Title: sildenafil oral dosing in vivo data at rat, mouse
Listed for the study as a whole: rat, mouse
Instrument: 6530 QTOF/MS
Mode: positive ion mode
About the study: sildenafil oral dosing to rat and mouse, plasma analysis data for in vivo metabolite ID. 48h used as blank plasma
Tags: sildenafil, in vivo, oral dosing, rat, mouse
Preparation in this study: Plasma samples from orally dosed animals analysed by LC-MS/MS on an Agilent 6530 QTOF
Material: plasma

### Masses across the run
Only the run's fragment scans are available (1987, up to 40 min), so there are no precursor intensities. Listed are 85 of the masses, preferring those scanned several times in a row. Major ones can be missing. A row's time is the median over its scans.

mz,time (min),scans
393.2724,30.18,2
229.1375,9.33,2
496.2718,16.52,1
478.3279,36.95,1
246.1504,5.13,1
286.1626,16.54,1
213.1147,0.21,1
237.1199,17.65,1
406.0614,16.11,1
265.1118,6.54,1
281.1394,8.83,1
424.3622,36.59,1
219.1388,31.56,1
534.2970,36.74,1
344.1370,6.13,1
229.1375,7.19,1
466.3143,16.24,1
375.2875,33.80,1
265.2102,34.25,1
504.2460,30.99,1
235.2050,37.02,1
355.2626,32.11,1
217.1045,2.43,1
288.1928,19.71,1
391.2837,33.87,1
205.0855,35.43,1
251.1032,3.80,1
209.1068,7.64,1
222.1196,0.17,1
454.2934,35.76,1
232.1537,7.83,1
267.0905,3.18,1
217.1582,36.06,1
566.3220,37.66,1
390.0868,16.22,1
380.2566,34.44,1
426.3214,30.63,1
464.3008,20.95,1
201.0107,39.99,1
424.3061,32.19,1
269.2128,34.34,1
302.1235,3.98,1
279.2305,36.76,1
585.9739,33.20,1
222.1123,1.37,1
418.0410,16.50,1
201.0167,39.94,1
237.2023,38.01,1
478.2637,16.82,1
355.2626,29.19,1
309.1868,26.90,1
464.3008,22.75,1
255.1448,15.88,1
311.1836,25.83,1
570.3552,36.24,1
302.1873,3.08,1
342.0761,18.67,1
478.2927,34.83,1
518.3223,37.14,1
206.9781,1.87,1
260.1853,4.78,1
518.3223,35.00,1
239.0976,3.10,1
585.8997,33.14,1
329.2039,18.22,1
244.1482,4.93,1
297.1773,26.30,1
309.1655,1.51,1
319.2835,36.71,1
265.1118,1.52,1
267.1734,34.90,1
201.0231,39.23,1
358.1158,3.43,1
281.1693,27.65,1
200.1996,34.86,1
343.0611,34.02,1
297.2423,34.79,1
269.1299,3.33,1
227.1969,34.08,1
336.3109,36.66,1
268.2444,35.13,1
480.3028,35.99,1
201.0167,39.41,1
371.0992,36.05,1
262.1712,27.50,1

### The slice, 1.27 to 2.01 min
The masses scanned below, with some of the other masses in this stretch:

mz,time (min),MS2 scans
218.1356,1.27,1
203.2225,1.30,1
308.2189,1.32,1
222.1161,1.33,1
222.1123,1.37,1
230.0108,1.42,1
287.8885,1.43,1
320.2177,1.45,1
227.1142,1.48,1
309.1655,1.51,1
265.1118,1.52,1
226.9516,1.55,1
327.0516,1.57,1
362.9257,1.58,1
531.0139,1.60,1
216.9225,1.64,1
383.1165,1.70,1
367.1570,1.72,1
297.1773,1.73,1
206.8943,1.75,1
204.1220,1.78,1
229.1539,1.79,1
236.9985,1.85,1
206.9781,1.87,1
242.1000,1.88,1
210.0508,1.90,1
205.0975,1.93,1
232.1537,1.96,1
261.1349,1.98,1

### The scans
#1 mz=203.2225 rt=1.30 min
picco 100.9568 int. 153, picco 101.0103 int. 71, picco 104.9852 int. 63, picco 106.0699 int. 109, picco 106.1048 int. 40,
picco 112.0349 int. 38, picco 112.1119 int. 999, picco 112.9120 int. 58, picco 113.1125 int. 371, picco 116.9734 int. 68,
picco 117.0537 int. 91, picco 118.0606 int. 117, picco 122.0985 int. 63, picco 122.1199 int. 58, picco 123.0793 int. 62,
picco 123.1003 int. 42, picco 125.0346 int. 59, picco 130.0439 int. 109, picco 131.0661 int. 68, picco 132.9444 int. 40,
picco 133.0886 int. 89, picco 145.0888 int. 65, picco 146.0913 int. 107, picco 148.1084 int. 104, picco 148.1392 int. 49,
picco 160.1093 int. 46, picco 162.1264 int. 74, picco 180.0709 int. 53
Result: Ion formula probably C10H27N4+. Much of the strong signal is not assigned to this ion.

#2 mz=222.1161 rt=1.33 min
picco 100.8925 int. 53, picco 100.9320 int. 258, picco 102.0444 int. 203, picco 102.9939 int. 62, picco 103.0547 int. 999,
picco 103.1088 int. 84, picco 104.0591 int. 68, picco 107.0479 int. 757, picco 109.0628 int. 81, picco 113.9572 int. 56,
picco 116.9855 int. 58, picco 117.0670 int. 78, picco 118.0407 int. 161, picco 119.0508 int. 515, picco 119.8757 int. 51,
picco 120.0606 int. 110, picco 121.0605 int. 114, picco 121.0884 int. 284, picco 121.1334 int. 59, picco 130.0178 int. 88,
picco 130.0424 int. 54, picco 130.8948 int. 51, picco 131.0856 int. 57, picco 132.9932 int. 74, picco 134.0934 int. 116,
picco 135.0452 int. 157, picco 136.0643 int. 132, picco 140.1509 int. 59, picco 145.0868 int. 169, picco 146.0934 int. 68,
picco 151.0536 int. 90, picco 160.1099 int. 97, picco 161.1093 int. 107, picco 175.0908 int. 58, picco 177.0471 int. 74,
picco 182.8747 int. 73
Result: No confident match or formula.

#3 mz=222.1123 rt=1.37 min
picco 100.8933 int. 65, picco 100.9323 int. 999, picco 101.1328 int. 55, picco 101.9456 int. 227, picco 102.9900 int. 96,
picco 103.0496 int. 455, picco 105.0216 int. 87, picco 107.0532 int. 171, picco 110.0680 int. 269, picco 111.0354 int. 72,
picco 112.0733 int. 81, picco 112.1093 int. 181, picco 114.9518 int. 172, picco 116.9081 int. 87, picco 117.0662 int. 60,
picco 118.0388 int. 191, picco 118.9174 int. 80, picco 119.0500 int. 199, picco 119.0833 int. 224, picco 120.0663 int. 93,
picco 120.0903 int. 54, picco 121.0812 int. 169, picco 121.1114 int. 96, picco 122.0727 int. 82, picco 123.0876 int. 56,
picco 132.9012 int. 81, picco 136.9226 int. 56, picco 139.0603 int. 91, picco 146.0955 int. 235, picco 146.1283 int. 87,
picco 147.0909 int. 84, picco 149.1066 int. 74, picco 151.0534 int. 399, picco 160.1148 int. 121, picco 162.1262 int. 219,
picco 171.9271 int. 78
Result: Ion formula probably C12H16NO3+. Much of the strong signal is not assigned to this ion.

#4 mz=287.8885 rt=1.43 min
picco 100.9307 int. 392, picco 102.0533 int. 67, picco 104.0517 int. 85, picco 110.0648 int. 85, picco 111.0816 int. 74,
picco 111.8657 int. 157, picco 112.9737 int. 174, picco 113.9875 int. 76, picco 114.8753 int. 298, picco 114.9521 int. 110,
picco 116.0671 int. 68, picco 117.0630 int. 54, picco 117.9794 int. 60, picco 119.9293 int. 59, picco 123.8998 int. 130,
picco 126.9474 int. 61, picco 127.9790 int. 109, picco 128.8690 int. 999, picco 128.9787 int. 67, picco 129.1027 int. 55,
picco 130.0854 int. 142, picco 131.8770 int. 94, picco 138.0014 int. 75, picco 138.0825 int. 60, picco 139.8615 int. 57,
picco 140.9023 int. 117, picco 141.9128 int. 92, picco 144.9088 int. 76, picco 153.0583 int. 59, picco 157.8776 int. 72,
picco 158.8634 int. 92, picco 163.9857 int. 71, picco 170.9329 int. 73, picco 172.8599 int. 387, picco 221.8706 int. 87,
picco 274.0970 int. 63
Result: Likely inorganic or metal-containing ion. Estimated probability 0.65.

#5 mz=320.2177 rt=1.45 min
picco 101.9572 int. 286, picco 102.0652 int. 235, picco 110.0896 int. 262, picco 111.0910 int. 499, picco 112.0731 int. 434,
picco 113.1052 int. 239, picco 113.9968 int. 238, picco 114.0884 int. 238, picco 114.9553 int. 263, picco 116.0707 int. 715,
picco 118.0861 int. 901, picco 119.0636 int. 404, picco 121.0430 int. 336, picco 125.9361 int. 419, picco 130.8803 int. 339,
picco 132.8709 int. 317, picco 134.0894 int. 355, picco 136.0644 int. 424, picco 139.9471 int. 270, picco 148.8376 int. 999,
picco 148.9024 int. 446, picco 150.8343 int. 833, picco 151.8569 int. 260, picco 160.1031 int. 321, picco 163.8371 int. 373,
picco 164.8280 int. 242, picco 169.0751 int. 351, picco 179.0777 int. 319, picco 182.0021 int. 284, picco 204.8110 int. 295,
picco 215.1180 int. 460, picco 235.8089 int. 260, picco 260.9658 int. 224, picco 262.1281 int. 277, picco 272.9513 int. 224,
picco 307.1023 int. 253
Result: Small ions: 118.0861 C5H12NO2+, 116.0707 C5H10NO2+, 111.0910 C6H11N2+, 102.0652 C3H8N3O+.

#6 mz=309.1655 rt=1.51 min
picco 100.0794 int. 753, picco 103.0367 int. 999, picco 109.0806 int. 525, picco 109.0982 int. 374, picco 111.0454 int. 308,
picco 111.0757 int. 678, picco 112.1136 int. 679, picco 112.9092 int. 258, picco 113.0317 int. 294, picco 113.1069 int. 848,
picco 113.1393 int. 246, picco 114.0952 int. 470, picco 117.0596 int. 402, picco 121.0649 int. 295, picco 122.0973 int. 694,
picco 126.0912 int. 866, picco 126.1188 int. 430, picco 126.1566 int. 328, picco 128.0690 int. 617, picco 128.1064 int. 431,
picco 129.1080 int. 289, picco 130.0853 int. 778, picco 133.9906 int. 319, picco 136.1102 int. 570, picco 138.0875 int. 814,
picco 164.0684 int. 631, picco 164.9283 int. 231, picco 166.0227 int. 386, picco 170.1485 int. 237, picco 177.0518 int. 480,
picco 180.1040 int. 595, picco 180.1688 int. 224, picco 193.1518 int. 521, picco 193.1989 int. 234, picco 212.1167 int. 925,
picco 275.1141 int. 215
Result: Small ions: 126.0912 C7H12NO+, 113.1069 C6H13N2+.

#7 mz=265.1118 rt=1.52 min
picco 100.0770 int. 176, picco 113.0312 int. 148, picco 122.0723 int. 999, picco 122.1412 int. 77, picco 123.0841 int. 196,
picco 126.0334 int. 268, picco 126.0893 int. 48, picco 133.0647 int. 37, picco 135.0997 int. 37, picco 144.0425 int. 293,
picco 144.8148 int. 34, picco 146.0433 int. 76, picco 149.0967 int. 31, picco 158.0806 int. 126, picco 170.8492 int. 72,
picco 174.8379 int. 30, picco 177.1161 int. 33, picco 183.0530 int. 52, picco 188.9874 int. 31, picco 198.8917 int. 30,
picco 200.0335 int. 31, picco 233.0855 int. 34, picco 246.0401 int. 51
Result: Ion formula C12H17N4OS+; adduct and structure open. Estimated probability 0.99.
Peak assignments: 122.0723 C8H10O+•; 144.0425 C7H4N4+•

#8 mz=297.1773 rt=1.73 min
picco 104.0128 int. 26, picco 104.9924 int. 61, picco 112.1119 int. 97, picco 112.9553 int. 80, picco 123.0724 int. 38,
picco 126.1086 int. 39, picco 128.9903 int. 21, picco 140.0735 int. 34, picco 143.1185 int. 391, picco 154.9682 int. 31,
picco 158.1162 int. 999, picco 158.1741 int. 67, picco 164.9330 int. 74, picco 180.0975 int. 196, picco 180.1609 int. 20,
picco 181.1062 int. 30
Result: Small ions: 143.1185 C7H15N2O+, 112.1119 C7H14N+.

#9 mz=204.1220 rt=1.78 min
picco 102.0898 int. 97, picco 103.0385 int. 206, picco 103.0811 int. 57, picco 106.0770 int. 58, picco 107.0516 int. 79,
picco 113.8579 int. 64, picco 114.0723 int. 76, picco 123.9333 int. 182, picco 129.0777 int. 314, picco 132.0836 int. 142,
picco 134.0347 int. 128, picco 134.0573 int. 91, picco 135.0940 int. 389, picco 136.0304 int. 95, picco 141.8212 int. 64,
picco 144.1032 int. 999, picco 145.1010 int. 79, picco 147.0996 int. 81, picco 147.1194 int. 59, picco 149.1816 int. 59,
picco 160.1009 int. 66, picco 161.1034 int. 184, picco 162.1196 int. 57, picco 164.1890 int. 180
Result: Small ions: 103.0385 C4H7O3+.

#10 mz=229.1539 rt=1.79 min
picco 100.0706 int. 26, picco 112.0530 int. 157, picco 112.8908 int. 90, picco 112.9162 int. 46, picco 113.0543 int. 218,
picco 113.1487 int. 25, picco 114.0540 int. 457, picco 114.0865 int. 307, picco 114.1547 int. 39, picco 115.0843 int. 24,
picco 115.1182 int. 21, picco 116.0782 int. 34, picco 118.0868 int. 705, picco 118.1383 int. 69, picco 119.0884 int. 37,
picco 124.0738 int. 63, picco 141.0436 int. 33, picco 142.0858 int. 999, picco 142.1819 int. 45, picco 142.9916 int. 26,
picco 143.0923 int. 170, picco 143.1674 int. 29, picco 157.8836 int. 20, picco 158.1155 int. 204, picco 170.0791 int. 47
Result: Ion C11H21N2O3+, likely [M+H]+ of C11H20N2O3; structure open. Estimated probability 0.83.
Peak assignments: 114.0540 C5H8NO2+; 118.0868 C5H12NO2+; 142.0858 C7H12NO2+ (loss of C4H9NO)

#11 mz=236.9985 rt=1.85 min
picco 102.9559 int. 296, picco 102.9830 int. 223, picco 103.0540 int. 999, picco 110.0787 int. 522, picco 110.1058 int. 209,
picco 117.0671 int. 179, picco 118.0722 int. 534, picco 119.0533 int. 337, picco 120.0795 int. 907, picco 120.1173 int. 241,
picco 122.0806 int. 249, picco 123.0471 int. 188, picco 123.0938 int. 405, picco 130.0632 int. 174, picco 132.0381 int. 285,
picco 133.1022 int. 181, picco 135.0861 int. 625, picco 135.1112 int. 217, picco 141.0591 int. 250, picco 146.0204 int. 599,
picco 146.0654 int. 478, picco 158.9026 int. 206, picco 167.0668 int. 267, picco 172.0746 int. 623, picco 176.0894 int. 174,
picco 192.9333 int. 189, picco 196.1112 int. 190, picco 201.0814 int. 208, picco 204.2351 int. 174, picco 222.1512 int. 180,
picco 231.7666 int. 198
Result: No confident match or formula.

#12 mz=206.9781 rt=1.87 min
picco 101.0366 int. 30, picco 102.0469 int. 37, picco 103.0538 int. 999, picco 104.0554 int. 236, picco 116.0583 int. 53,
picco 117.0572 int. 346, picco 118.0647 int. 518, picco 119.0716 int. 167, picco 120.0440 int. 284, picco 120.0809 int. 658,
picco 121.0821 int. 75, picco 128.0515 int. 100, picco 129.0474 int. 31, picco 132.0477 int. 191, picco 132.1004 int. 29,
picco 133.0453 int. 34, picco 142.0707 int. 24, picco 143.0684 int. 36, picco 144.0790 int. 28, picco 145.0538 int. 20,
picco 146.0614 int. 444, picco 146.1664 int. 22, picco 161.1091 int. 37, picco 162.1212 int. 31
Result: No annotation.

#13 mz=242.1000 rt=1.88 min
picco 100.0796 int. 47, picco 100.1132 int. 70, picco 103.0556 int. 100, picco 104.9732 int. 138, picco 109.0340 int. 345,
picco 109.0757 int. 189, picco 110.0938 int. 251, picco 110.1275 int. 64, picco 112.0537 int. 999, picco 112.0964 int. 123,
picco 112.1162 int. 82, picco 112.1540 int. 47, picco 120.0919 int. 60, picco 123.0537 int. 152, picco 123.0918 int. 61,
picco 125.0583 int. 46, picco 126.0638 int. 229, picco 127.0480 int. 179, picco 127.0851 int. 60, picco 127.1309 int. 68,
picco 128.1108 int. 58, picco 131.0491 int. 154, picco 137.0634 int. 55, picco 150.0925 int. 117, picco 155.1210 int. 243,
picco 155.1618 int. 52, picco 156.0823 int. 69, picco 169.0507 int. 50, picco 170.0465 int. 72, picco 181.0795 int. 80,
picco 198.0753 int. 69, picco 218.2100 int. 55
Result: Small ions: 109.0757 C6H9N2+.

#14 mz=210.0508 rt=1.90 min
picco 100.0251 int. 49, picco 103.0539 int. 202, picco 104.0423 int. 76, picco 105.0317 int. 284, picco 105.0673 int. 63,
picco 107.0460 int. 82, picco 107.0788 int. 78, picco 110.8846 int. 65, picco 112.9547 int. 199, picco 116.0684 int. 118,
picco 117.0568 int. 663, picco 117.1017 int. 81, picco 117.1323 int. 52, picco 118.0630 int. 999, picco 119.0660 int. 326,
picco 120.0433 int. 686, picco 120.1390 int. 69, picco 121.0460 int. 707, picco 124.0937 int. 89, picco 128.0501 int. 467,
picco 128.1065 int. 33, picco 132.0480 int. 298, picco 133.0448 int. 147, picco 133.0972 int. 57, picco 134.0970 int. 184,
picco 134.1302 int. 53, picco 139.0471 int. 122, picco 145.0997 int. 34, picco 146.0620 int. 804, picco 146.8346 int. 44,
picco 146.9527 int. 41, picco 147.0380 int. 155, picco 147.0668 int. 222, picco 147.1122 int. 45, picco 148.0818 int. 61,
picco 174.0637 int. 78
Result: Small ions: 103.0539 C8H7+.

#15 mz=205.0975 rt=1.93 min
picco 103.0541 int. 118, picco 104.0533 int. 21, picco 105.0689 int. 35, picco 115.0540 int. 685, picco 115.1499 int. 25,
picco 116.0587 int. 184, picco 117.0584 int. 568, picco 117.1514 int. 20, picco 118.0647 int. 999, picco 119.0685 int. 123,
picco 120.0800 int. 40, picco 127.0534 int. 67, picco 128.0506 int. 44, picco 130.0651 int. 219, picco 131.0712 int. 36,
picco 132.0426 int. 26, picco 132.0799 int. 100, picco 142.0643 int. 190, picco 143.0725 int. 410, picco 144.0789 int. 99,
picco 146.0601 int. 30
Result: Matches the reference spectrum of Tryptophan. Formula C11H12N2O2, ion [M+H]+, structure NC(Cc1c[nH]c2ccccc12)C(=O)O. Class: Organoheterocyclic compounds / Indoles and derivatives.
Peak assignments: 103.0541 C8H7+; 105.0689 C8H9+; 115.0540 C9H7+ (loss of C2H6N2O2); 118.0647 C8H8N+ (loss of C3H5NO2); 127.0534 C10H7+ (loss of CH6N2O2); 130.0651 C9H8N+ indolylmethyl (quinolinium); 132.0799 C9H10N+ (loss of C2H3NO2); 142.0643 C10H8N+ (loss of CH5NO2); 143.0725 C10H9N+•; 146.0601 C9H8NO+ (loss of C2H5NO)

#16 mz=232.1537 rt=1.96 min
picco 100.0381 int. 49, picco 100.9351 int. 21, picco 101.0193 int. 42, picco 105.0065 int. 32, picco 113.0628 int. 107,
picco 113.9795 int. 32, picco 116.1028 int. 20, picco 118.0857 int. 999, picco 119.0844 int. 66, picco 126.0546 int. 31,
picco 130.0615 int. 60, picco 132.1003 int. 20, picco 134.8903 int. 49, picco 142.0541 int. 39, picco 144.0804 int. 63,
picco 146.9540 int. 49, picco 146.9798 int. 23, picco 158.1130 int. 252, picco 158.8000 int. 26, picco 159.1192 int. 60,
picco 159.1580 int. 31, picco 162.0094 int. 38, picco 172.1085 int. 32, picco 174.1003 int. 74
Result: Ion formula C11H22NO4+; adduct and structure open. Estimated probability 0.97. Likely class: Carboxylic acids and derivatives.
Peak assignments: 100.0381 C4H6NO2+; 118.0857 C5H12NO2+; 119.0844 C9H11+; 144.0804 C10H10N+

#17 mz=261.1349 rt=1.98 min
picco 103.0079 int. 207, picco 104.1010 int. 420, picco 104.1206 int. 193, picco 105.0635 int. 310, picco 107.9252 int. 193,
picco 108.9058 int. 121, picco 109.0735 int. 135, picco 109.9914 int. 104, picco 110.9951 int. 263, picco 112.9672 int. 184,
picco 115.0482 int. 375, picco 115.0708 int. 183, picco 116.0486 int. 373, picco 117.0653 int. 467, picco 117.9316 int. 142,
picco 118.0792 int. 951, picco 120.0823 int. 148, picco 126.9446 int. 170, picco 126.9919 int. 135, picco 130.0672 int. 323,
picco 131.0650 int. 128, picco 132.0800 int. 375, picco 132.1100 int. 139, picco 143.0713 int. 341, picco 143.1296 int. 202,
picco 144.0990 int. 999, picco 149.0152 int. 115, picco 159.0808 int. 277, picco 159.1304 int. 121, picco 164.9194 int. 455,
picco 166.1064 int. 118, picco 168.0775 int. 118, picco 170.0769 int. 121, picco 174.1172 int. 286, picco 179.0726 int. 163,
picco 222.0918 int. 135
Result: Small ions: 132.0800 C9H10N+, 117.0653 C4H9N2O2+, 116.0486 C8H6N+.

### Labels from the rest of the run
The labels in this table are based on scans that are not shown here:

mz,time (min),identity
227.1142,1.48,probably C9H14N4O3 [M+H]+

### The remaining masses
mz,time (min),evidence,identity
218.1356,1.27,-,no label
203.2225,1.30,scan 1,tentatively C10H27N4+ (the spectrum may be mixed)
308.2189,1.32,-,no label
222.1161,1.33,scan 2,no label
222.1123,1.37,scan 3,tentatively C12H16NO3+ (the spectrum may be mixed)
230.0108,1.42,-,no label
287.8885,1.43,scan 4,probably an inorganic or metal-containing ion
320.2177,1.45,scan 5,no label
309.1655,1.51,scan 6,no label
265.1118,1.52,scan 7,C12H17N4OS+
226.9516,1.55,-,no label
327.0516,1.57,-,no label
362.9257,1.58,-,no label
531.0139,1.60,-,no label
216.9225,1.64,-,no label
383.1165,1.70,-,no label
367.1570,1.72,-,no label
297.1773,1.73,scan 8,no label
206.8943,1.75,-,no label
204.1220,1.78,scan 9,no label
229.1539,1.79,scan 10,probably C11H20N2O3 [M+H]+
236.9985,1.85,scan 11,no label
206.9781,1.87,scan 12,no label
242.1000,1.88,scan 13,no label
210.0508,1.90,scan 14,no label
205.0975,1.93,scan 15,"putatively Tryptophan, C11H12N2O2 [M+H]+"
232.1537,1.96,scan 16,C11H22NO4+
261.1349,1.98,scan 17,no label